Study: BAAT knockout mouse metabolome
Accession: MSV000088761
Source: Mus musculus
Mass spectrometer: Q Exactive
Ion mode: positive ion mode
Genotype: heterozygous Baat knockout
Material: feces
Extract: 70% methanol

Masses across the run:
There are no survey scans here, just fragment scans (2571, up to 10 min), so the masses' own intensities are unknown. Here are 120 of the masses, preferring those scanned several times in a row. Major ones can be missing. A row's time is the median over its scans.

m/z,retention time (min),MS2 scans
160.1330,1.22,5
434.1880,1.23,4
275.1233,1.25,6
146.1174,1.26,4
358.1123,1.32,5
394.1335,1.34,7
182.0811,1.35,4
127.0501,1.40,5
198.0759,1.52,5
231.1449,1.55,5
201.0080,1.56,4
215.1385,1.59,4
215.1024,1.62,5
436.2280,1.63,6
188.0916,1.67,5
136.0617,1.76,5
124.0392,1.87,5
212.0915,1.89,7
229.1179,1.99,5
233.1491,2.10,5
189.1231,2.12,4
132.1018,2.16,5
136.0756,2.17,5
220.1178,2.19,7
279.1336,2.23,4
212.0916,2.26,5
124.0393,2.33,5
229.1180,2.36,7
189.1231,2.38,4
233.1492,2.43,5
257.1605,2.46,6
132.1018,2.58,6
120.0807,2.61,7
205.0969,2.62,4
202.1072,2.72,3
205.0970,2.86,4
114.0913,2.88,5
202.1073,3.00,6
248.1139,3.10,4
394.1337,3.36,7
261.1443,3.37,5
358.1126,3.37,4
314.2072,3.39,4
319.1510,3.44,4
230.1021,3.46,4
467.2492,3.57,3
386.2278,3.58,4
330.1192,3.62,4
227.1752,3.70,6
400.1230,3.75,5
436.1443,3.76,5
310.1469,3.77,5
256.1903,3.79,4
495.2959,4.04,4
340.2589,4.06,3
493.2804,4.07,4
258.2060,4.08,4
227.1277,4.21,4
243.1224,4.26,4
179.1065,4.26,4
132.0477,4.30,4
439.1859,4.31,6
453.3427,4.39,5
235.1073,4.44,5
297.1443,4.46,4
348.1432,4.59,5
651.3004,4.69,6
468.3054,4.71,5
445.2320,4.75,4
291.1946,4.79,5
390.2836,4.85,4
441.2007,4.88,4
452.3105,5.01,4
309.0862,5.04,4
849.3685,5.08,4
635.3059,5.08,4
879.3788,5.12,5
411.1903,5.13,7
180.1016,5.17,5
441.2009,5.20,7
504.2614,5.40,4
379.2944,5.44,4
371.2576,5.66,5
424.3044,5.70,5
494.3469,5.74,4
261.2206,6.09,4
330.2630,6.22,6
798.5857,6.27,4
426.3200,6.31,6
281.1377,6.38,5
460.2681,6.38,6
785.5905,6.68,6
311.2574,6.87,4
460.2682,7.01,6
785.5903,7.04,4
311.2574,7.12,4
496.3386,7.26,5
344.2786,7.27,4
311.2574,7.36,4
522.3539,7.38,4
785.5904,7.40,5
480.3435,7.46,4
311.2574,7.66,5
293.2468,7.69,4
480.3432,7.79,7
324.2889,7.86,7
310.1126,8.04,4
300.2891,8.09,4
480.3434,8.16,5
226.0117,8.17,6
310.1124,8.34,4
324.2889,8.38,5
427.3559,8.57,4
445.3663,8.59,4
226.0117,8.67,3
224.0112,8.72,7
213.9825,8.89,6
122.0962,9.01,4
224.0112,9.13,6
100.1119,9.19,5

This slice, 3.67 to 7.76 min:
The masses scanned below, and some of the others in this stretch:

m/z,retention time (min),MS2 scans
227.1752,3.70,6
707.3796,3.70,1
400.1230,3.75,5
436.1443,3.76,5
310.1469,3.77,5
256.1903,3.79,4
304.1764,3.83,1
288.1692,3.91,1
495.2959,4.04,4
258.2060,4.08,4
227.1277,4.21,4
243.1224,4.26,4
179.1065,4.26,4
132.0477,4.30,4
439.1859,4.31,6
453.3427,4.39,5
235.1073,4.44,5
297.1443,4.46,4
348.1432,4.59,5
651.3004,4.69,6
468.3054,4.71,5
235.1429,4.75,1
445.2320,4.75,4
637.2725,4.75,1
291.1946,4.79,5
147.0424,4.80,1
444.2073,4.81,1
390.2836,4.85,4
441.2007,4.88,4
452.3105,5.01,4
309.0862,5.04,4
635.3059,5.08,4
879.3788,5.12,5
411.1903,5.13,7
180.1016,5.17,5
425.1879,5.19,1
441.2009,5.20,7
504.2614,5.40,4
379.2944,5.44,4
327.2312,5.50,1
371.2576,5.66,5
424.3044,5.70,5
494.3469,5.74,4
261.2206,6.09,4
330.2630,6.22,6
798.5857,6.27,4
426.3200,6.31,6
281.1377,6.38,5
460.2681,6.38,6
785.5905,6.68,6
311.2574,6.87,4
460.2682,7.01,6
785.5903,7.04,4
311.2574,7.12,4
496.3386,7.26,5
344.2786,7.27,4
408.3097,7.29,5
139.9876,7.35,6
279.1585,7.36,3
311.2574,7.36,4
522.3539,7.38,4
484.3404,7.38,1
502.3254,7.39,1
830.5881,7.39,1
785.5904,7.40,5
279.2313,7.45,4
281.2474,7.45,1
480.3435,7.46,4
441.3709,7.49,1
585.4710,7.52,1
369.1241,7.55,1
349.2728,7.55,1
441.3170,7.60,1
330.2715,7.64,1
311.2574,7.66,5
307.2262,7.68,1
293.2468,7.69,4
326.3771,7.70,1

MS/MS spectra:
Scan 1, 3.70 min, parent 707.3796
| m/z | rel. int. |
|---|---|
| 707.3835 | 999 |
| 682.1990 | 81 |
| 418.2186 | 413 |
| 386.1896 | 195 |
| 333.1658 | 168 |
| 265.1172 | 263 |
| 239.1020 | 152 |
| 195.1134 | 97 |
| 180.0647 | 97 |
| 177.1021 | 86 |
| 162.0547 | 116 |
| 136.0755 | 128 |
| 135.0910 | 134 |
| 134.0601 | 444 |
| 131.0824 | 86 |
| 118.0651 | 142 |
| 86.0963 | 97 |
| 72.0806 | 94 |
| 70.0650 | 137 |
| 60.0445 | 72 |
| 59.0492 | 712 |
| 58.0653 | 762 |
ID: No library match. Formula: undetermined. Fragments with one fitting formula: 136.0755 C8H10NO+, 135.0910 C8H11N2+, 118.0651 C8H8N+, 86.0963 C5H12N+, 72.0806 C4H10N+, 70.0650 C4H8N+, 60.0445 C2H6NO+, 59.0492 C3H7O+, 58.0653 C3H8N+.

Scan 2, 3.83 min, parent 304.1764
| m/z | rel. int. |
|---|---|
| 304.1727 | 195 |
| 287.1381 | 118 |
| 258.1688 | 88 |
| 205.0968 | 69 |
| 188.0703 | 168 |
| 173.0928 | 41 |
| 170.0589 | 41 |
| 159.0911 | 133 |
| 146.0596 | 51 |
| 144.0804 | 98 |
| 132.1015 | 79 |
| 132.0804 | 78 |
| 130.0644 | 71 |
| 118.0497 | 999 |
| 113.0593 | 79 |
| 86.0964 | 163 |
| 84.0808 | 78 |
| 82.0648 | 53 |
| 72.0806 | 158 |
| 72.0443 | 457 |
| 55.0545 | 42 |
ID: Best ion formula, uncertain: C14H26NO6+. Estimated probability 0.62.
Fragment ions:
  55.0545 C4H7+
  72.0443 C3H6NO+
  72.0806 C4H10N+
  82.0648 C5H8N+
  84.0808 C5H10N+
  86.0964 C5H12N+
  113.0593 C6H9O2+
  118.0497 C4H8NO3+
  130.0644 C9H8N+
  132.0804 C9H10N+
  132.1015 C6H14NO2+
  144.0804 C10H10N+
  146.0596 C9H8NO+
  188.0703 C11H10NO2+
  258.1688 C13H24NO4+
  304.1727 C14H26NO6+ precursor
Chance of each structure for C14H25NO6 [M+H]+:
  CC(C)(C)OC(=O)CN(CC(=O)O)CC(=O)OC(C)(C)C, p=23%
  not listed, p=77%

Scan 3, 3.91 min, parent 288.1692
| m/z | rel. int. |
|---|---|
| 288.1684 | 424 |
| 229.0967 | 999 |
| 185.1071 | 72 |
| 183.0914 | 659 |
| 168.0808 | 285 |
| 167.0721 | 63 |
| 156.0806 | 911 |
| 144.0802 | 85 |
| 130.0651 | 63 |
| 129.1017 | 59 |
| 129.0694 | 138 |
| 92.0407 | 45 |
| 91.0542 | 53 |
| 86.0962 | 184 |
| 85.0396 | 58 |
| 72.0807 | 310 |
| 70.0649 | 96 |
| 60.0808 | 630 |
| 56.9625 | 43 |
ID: Best ion formula, uncertain: C16H22N3O2+. Estimated probability 0.59.
Fragment ions:
  60.0808 C3H10N+
  70.0649 C4H8N+
  72.0807 C4H10N+
  85.0396 C3H5N2O+
  86.0962 C5H12N+
  91.0542 C7H7+
  129.0694 C10H9+
  129.1017 C6H13N2O+
  130.0651 C9H8N+
  144.0802 C10H10N+
  156.0806 C11H10N+
  168.0808 C12H10N+
  183.0914 C12H11N2+
  185.1071 C12H13N2+
  229.0967 C13H13N2O2+
  288.1684 C16H22N3O2+ precursor
Chance of each structure for C16H22N3O2 [M]+:
  C[N+](C)(C)CC1NC(C(=O)O)Cc2c1[nH]c1ccccc21 (in silico), p=20%
  not listed, p=80%

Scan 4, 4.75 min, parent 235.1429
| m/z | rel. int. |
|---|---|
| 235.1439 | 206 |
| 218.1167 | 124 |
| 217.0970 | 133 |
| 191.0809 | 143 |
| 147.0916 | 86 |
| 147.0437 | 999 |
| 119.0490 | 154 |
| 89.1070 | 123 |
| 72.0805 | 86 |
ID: Likely Coumaroyl putrescin, NCCCCNC(=O)C=Cc1ccc(O)cc1 (C13H18N2O2, [M+H]+). Estimated probability 0.86. Likely class: Cinnamic acids and derivatives.
Fragment ions:
  72.0805 C4H10N+ (*CCCCN)
  89.1070 C4H13N2+ (*NCCCCN)
  119.0490 C8H7O+ (*C=Cc1ccc(O)cc1)
  147.0437 C9H7O2+ coumaroyl acylium
  147.0916 C9H11N2+
  191.0809 C10H11N2O2+
  218.1167 C13H16NO2+
  235.1439 C13H19N2O2+ precursor
Chance of each structure for C13H18N2O2 [M+H]+:
  Coumaroyl putrescin, NCCCCNC(=O)C=Cc1ccc(O)cc1, p=86%
  not listed, p=14%

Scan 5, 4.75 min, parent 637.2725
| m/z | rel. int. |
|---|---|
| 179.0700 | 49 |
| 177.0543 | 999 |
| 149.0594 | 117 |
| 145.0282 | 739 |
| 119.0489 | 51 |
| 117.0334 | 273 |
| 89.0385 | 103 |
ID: Likely formula C34H40N2O10 ([M+H]+, ion C34H41N2O10+). Estimated probability 0.84.
Fragment ions:
  89.0385 C7H5+
  117.0334 C8H5O+
  119.0489 C8H7O+
  145.0282 C9H5O2+
  149.0594 C9H9O2+
  177.0543 C10H9O3+
  179.0700 C10H11O3+

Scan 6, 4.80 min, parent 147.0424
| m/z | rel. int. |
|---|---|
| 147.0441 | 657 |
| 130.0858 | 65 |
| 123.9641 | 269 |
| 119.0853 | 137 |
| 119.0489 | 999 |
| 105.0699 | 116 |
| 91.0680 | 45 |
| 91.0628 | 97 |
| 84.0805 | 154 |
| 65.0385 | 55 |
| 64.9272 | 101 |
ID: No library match. Formula: undetermined. Fragments with one fitting formula: 84.0805 C5H10N+, 65.0385 C5H5+.

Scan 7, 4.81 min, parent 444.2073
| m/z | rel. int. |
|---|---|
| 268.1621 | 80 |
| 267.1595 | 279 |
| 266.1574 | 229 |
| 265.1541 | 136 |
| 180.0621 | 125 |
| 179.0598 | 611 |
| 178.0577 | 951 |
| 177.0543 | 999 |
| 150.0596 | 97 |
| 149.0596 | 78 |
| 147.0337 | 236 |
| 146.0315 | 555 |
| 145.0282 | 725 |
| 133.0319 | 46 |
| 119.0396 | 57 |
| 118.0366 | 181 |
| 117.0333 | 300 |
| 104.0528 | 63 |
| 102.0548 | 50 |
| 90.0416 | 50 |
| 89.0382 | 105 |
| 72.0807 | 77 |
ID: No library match. Formula: undetermined. Fragments with one fitting formula: 102.0548 C4H8NO2+, 89.0382 C7H5+, 72.0807 C4H10N+.

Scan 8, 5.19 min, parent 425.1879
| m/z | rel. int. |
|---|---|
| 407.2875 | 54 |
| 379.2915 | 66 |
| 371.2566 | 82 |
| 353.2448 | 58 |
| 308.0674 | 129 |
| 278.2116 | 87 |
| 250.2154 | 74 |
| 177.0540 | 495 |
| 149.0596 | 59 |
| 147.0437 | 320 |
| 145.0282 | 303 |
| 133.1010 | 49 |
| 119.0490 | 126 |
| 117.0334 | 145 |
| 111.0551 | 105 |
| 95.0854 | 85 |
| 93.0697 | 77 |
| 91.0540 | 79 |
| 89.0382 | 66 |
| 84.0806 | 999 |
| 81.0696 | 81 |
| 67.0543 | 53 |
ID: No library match. Ranked ion formulas (unconfirmed): C24H29N2O3S+ 0.26. Fragments with one fitting formula: 111.0551 C5H7N2O+, 95.0854 C7H11+, 93.0697 C7H9+, 91.0540 C7H7+, 89.0382 C7H5+, 84.0806 C5H10N+, 81.0696 C6H9+, 67.0543 C5H7+.

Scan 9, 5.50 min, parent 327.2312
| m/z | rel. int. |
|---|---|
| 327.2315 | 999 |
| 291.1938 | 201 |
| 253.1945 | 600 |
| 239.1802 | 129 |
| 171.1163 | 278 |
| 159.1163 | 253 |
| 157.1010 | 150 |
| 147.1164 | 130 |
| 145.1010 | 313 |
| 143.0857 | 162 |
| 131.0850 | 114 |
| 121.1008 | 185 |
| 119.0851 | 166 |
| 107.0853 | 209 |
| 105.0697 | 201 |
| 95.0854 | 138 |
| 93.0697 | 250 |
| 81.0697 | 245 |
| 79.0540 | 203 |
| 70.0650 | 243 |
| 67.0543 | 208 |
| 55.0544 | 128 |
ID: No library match. Formula: undetermined. Fragments with one fitting formula: 171.1163 C13H15+, 159.1163 C12H15+, 157.1010 C12H13+, 147.1164 C11H15+, 145.1010 C11H13+, 143.0857 C11H11+, 131.0850 C10H11+, 121.1008 C9H13+, 119.0851 C9H11+, 107.0853 C8H11+, 105.0697 C8H9+, 95.0854 C7H11+, 93.0697 C7H9+, 81.0697 C6H9+, 79.0540 C6H7+, 70.0650 C4H8N+, 67.0543 C5H7+, 55.0544 C4H7+.

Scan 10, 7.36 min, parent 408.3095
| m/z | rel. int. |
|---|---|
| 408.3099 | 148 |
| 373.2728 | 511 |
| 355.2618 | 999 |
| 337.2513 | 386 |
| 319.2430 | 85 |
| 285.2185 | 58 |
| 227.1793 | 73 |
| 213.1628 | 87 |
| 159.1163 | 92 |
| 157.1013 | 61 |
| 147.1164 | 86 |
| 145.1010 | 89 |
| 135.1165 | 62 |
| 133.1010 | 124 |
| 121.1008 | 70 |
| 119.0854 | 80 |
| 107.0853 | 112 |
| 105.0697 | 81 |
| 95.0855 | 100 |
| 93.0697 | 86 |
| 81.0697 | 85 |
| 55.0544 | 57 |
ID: [M+NH4]+ of C24H38O4; a weak lead is 7alpha-hydroxy-3-oxo-5beta-cholan-24-oate, CC(CCC(=O)O)C1CCC2C3C(O)CC4CC(=O)CCC4(C)C3CCC12C or something close to it. Estimated probability 0.67. Likely class: Steroids and steroid derivatives.
Fragment ions:
  55.0544 C4H7+
  81.0697 C6H9+
  93.0697 C7H9+
  95.0855 C7H11+
  105.0697 C8H9+
  107.0853 C8H11+
  119.0854 C9H11+
  121.1008 C9H13+
  133.1010 C10H13+
  135.1165 C10H15+
  145.1010 C11H13+
  147.1164 C11H15+
  157.1013 C12H13+
  159.1163 C12H15+
  213.1628 C16H21+
  337.2513 C24H33O+
  355.2618 C24H35O2+
  373.2728 C24H37O3+
  408.3099 C24H42NO4+ precursor

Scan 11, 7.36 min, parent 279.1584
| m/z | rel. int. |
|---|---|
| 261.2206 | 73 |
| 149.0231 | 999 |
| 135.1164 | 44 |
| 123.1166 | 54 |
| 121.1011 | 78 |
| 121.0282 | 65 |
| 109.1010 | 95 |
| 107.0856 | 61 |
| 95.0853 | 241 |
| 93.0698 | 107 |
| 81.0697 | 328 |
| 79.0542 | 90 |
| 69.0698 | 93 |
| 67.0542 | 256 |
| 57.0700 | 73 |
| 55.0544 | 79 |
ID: [M+H]+ of C16H22O4; a weak lead is Dibutyl phthalate, CCCCOC(=O)c1ccccc1C(=O)OCCCC or something close to it. Estimated probability 0.66. Likely class: Benzene and substituted derivatives.
Fragment ions:
  55.0544 C4H7+
  57.0700 C4H9+
  67.0542 C5H7+
  69.0698 C5H9+
  79.0542 C6H7+
  81.0697 C6H9+
  93.0698 C7H9+
  95.0853 C7H11+
  107.0856 C8H11+
  109.1010 C8H13+
  121.0282 C7H5O2+
  121.1011 C9H13+
  123.1166 C9H15+
  135.1164 C10H15+
  149.0231 C8H5O3+

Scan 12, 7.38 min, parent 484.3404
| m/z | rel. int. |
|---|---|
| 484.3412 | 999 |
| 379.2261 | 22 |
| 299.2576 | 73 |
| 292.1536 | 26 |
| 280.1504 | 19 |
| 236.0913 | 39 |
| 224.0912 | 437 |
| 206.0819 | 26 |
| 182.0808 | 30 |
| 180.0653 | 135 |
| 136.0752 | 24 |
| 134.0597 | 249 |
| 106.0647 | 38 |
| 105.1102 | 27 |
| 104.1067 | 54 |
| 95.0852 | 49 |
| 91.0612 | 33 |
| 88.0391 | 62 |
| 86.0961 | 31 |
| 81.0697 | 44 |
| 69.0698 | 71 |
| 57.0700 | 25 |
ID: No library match. Ranked ion formulas (unconfirmed): C30H46NO4+ 0.75. If C30H46NO4+: fragment formulas: 299.2576 C18H35O3+, 292.1536 C16H22NO4+, 236.0913 C12H14NO4+, 224.0912 C11H14NO4+, 182.0808 C9H12NO3+, 180.0653 C9H10NO3+, 136.0752 C8H10NO+, 134.0597 C8H8NO+, 106.0647 C7H8N+, 104.1067 C5H14NO+, 95.0852 C7H11+, 88.0391 C3H6NO2+, 86.0961 C5H12N+, 81.0697 C6H9+, 69.0698 C5H9+, 57.0700 C4H9+.

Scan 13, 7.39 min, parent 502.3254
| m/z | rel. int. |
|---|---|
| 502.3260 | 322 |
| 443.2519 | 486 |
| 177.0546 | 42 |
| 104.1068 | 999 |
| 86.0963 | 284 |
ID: Likely formula C24H50NO6P ([M+Na]+, ion C24H50NNaO6P+). Estimated probability 0.99. Likely class: Glycerophospholipids.
Fragment ions:
  86.0963 C5H12N+
  104.1068 C5H14NO+
  177.0546 C10H9O3+
  443.2519 C21H41NaO6P+
  502.3260 C24H50NNaO6P+ precursor

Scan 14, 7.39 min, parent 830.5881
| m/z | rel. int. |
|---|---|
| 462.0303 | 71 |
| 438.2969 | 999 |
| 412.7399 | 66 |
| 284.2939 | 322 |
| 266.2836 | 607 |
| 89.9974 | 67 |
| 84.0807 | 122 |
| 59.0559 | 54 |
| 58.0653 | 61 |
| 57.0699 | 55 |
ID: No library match. Formula: undetermined. Fragments with one fitting formula: 84.0807 C5H10N+, 58.0653 C3H8N+, 57.0699 C4H9+.

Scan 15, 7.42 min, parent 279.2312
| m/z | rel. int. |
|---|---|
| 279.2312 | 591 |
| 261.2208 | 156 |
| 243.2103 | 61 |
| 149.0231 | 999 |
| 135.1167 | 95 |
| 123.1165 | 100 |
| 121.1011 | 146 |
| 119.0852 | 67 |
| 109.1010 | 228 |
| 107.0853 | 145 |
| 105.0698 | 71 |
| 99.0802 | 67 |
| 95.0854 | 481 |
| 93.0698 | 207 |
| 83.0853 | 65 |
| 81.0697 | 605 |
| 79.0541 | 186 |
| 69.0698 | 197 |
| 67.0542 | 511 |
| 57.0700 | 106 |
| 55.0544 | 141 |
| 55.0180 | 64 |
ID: Ion formula C18H31O2+; adduct and structure open. Estimated probability 1.00. Likely class: Fatty Acyls.
Fragment ions:
  55.0180 C3H3O+
  55.0544 C4H7+
  57.0700 C4H9+
  67.0542 C5H7+
  69.0698 C5H9+
  79.0541 C6H7+
  81.0697 C6H9+
  83.0853 C6H11+
  93.0698 C7H9+
  95.0854 C7H11+
  99.0802 C6H11O+
  105.0698 C8H9+
  107.0853 C8H11+
  109.1010 C8H13+
  119.0852 C9H11+
  121.1011 C9H13+
  123.1165 C9H15+
  135.1167 C10H15+
  243.2103 C18H27+
  261.2208 C18H29O+
  279.2312 C18H31O2+ precursor

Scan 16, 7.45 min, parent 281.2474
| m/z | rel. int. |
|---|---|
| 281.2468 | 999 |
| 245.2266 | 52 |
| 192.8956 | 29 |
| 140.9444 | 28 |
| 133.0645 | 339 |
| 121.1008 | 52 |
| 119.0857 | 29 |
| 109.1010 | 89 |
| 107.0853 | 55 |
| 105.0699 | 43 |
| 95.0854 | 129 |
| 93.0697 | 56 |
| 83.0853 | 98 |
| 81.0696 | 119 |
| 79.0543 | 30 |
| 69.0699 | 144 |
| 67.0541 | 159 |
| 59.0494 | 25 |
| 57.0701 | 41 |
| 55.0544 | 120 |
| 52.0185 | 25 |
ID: Ion formula C18H33O2+; adduct and structure open. Estimated probability 1.00. Likely class: Fatty Acyls.
Fragment ions:
  55.0544 C4H7+
  57.0701 C4H9+
  59.0494 C3H7O+
  67.0541 C5H7+
  69.0699 C5H9+
  79.0543 C6H7+
  81.0696 C6H9+
  83.0853 C6H11+
  93.0697 C7H9+
  95.0854 C7H11+
  105.0699 C8H9+
  107.0853 C8H11+
  109.1010 C8H13+
  119.0857 C9H11+
  121.1008 C9H13+
  245.2266 C18H29+
  281.2468 C18H33O2+ precursor

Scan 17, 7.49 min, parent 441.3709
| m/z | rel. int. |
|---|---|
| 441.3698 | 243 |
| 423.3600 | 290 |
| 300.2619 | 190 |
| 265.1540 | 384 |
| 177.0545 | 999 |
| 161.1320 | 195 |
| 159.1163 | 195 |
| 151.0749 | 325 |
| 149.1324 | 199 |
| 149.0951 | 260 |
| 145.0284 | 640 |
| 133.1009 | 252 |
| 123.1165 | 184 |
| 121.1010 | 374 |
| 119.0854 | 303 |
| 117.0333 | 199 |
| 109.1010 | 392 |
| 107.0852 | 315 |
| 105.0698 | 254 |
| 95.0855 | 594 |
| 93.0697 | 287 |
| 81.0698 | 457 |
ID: Likely formula C30H48O2 ([M+H]+, ion C30H49O2+). Estimated probability 0.79. Likely class: Prenol lipids.
Fragment ions:
  81.0698 C6H9+
  93.0697 C7H9+
  95.0855 C7H11+
  105.0698 C8H9+
  107.0852 C8H11+
  109.1010 C8H13+
  117.0333 C8H5O+
  119.0854 C9H11+
  121.1010 C9H13+
  123.1165 C9H15+
  133.1009 C10H13+
  145.0284 C9H5O2+
  149.0951 C10H13O+
  149.1324 C11H17+
  151.0749 C9H11O2+
  159.1163 C12H15+
  161.1320 C12H17+
  423.3600 C30H47O+
  441.3698 C30H49O2+ precursor
Chance of each structure for C30H48O2 [M+H]+:
  allobetulone, CC1(C)CCC23CCC4(C)C(CCC5C6(C)CCC(=O)C(C)(C)C6CCC54C)C2C1OC3, p=8%
  Canophyllal, CC1C(=O)CCC2C1(C)CCC1C2(C)CCC2(C)C3CC(C)(C)CCC3(C=O)CCC12C, p=6%
  not listed, p=86%

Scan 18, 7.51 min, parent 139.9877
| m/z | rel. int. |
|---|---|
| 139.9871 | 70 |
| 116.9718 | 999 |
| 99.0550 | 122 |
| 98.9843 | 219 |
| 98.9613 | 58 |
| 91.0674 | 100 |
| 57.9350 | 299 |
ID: Reads as inorganic or metal-containing ion. A better scan would help confirm this. Estimated probability 0.78.

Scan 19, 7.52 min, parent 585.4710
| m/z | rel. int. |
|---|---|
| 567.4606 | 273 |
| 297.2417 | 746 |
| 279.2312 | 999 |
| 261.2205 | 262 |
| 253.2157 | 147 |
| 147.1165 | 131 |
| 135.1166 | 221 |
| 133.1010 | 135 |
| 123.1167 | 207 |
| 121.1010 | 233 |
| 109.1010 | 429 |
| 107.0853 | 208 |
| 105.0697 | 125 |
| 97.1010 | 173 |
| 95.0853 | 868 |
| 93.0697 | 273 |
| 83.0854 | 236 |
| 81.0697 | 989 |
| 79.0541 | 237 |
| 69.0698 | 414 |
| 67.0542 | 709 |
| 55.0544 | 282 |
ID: Best ion formula, uncertain: C34H65O7+.
Fragment ions:
  55.0544 C4H7+
  67.0542 C5H7+
  69.0698 C5H9+
  79.0541 C6H7+
  81.0697 C6H9+
  83.0854 C6H11+
  93.0697 C7H9+
  95.0853 C7H11+
  97.1010 C7H13+
  105.0697 C8H9+
  107.0853 C8H11+
  109.1010 C8H13+
  121.1010 C9H13+
  123.1167 C9H15+
  133.1010 C10H13+
  135.1166 C10H15+
  147.1165 C11H15+
  253.2157 C16H29O2+
  261.2205 C18H29O+
  279.2312 C18H31O2+
  297.2417 C18H33O3+
  567.4606 C34H63O6+

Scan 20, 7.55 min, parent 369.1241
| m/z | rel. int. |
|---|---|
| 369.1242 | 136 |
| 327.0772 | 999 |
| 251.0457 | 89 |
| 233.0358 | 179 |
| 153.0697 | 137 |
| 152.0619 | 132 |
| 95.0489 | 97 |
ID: [M+H]+ of C21H21O4P; a weak lead is diphenyl (4-propan-2-ylphenyl) phosphate, CC(C)c1ccc(OP(=O)(Oc2ccccc2)Oc2ccccc2)cc1 or something close to it. Estimated probability 0.51. Likely class: Organic phosphoric acids and derivatives.
Fragment ions:
  95.0489 C6H7O+
  152.0619 C12H8+•
  153.0697 C12H9+
  233.0358 C12H10O3P+
  251.0457 C12H12O4P+
  327.0772 C18H16O4P+
  369.1242 C21H22O4P+ precursor

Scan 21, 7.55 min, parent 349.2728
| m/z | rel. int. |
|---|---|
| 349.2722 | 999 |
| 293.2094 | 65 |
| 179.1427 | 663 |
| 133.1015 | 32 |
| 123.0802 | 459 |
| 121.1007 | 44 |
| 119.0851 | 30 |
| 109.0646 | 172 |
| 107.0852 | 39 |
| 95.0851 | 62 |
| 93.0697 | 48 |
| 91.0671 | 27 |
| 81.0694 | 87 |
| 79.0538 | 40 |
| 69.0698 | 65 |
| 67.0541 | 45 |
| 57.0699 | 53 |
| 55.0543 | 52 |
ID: [M+H]+ of C22H36O3; a weak lead is 12,15-Epoxy-13,14-dimethyleicosa-10,12,14-trienoic acid, CCCCCc1oc(C=CCCCCCCCCC(=O)O)c(C)c1C or something close to it. Estimated probability 0.55. Likely class: Fatty Acyls.
Fragment ions:
  55.0543 C4H7+
  57.0699 C4H9+
  67.0541 C5H7+
  69.0698 C5H9+
  79.0538 C6H7+
  81.0694 C6H9+
  93.0697 C7H9+
  95.0851 C7H11+
  107.0852 C8H11+
  109.0646 C7H9O+
  119.0851 C9H11+
  121.1007 C9H13+
  123.0802 C8H11O+
  133.1015 C10H13+
  179.1427 C12H19O+
  349.2722 C22H37O3+ precursor

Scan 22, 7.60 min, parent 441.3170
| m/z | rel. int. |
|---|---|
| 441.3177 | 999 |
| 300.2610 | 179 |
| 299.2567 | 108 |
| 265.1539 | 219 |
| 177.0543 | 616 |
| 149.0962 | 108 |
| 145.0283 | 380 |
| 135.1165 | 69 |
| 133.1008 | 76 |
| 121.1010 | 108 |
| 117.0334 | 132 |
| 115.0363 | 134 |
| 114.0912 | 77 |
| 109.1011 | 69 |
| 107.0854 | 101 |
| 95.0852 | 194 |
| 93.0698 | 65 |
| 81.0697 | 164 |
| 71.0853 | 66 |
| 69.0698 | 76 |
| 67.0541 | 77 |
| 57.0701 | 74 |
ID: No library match. Formula: undetermined. Fragments with one fitting formula: 149.0962 C10H13O+, 135.1165 C10H15+, 133.1008 C10H13+, 121.1010 C9H13+, 114.0912 C6H12NO+, 109.1011 C8H13+, 107.0854 C8H11+, 95.0852 C7H11+, 93.0698 C7H9+, 81.0697 C6H9+, 71.0853 C5H11+, 69.0698 C5H9+, 67.0541 C5H7+, 57.0701 C4H9+.

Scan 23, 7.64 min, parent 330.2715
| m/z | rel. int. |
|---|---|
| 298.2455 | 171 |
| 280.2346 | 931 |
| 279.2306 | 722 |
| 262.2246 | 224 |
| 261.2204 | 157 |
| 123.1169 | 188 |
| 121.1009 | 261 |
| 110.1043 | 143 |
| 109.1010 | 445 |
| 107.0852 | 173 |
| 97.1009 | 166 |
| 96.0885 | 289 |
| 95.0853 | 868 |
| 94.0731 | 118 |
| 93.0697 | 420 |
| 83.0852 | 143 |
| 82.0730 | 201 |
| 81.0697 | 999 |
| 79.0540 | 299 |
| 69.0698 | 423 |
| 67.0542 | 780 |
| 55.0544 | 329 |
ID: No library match. Formula: undetermined. Precursor loses CH4O to 298.2455. Fragments with one fitting formula: 123.1169 C9H15+, 121.1009 C9H13+, 109.1010 C8H13+, 107.0852 C8H11+, 97.1009 C7H13+, 95.0853 C7H11+, 93.0697 C7H9+, 83.0852 C6H11+, 81.0697 C6H9+, 79.0540 C6H7+, 69.0698 C5H9+, 67.0542 C5H7+, 55.0544 C4H7+.

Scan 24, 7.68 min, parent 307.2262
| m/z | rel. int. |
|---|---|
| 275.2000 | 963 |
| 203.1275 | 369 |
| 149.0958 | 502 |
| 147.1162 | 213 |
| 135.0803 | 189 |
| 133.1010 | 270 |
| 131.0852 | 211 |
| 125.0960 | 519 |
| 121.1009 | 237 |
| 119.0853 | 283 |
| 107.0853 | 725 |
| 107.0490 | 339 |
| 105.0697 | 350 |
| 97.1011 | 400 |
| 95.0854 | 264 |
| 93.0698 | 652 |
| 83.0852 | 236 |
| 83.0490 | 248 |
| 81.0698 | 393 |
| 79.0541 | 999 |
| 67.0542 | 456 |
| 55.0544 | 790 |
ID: Tentatively the lipid FA 18:4;O methyl ester (C19H30O3, [M+H]+). Estimated probability 0.51.
Fragment ions:
  55.0544 C4H7+
  67.0542 C5H7+
  79.0541 C6H7+
  81.0698 C6H9+
  83.0490 C5H7O+
  83.0852 C6H11+
  93.0698 C7H9+
  95.0854 C7H11+
  97.1011 C7H13+
  105.0697 C8H9+
  107.0490 C7H7O+
  107.0853 C8H11+
  119.0853 C9H11+
  121.1009 C9H13+
  125.0960 C8H13O+
  131.0852 C10H11+
  133.1010 C10H13+
  135.0803 C9H11O+
  147.1162 C11H15+
  149.0958 C10H13O+
  275.2000 C18H27O2+

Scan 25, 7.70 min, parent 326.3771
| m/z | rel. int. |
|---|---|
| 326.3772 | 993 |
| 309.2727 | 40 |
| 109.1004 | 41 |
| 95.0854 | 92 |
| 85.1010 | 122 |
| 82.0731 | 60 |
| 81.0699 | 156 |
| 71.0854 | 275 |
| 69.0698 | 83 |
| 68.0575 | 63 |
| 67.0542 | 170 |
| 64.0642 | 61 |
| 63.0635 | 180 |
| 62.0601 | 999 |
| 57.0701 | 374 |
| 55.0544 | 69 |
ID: Ion formula C22H48N+; adduct and structure open. A better scan would help confirm this.

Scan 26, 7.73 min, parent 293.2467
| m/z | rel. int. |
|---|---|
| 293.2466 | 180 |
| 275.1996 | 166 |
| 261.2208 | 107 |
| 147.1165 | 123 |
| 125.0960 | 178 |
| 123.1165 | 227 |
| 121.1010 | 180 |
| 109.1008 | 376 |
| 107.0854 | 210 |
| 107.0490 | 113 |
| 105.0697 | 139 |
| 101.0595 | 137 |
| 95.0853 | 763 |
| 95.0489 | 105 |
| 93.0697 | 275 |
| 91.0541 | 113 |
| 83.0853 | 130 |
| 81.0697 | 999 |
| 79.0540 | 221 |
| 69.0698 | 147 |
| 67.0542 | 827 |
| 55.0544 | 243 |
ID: Tentatively the lipid FA 18:3 methyl ester (C19H32O2, [M+H]+). Estimated probability 0.58.
Fragment ions:
  55.0544 C4H7+
  67.0542 C5H7+
  69.0698 C5H9+
  79.0540 C6H7+
  81.0697 C6H9+
  83.0853 C6H11+
  91.0541 C7H7+
  93.0697 C7H9+
  95.0489 C6H7O+
  95.0853 C7H11+
  101.0595 C5H9O2+
  105.0697 C8H9+
  107.0490 C7H7O+
  107.0854 C8H11+
  109.1008 C8H13+
  121.1010 C9H13+
  123.1165 C9H15+
  125.0960 C8H13O+
  147.1165 C11H15+
  261.2208 C18H29O+
  293.2466 C19H33O2+ precursor

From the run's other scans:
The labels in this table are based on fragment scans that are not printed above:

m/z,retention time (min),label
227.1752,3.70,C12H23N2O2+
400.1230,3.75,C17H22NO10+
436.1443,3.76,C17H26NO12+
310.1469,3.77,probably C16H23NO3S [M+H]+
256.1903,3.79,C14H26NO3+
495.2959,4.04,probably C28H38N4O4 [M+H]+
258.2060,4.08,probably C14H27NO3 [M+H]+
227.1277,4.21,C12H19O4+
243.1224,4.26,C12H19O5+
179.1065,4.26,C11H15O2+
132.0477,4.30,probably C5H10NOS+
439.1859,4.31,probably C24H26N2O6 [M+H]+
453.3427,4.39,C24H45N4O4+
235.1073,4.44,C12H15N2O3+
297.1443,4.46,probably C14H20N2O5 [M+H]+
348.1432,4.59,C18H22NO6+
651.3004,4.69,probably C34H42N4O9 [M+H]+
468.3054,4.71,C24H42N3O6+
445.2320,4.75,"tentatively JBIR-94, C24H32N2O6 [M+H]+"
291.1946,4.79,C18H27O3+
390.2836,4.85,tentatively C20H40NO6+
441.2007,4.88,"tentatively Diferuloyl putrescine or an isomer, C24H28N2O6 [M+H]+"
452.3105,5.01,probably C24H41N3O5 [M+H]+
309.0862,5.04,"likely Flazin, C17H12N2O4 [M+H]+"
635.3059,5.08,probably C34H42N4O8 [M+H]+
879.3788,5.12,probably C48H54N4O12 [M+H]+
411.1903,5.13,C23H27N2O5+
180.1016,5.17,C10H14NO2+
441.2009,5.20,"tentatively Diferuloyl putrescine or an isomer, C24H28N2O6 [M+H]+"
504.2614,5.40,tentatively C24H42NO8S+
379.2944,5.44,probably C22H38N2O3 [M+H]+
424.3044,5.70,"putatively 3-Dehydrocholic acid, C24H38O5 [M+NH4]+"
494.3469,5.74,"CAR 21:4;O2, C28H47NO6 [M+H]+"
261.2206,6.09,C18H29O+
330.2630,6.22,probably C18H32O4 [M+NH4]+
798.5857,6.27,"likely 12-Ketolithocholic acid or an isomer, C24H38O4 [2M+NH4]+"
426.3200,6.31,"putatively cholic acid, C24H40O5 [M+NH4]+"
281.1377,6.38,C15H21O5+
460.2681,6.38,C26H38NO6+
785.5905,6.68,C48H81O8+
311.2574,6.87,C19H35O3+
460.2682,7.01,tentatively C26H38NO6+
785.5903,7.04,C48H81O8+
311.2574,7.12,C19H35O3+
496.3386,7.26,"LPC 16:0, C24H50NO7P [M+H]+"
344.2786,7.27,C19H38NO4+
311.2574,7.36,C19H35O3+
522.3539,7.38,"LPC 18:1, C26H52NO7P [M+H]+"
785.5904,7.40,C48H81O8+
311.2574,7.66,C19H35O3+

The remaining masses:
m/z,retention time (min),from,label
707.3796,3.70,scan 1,unassigned
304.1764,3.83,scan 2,tentatively C14H26NO6+
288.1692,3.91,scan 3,tentatively C16H22N3O2+
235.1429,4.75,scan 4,"likely Coumaroyl putrescin, C13H18N2O2 [M+H]+"
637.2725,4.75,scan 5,probably C34H40N2O10 [M+H]+
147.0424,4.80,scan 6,unassigned
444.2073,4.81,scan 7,unassigned
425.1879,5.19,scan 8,unassigned
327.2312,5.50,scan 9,unassigned
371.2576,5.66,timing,probably [M+H-2H2O]+ of the molecule that gives 424.3044 (putatively 3-Dehydrocholic acid)
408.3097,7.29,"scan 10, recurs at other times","tentatively 7alpha-hydroxy-3-oxo-5beta-cholan-24-oate or an isomer, C24H38O4 [M+NH4]+ (perhaps background, or a peak's tail)"
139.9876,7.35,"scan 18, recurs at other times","probably an inorganic or metal-containing ion (perhaps background, or a peak's tail)"
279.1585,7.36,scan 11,"tentatively Dibutyl phthalate or an isomer, C16H22O4 [M+H]+, usually a lab contaminant"
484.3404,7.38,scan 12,unassigned
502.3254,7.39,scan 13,probably C24H50NO6P [M+Na]+
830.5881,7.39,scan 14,unassigned
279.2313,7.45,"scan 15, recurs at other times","C18H31O2+ (perhaps background, or a peak's tail)"
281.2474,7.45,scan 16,C18H33O2+
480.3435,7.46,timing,probably [M+H]+ of the molecule that gives 502.3254 (C24H50NO6P)
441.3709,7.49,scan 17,probably C30H48O2 [M+H]+
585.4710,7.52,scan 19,tentatively C34H65O7+
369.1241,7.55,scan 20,"tentatively diphenyl (4-propan-2-ylphenyl) phosphate or an isomer, C21H21O4P [M+H]+, usually a lab contaminant"
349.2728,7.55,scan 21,"tentatively 12,15-Epoxy-13,14-dimethyleicosa-10,12,14-trienoic acid or an isomer, C22H36O3 [M+H]+"
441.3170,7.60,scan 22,unassigned
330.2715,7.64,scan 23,unassigned
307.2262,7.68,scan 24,"tentatively FA 18:4;O methyl ester, C19H30O3 [M+H]+"
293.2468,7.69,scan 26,"tentatively FA 18:3 methyl ester, C19H32O2 [M+H]+"
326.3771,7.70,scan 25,probably C22H48N+

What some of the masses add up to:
- At 5.70 min, 2 masses probably come from one molecule, putatively 3-Dehydrocholic acid (C24H38O5): 424.3044 [M+NH4]+ and 371.2576 [M+H-2H2O]+.
- At 7.39 min, 2 masses probably come from one molecule, C24H50NO6P: 502.3254 [M+Na]+ and 480.3435 [M+H]+.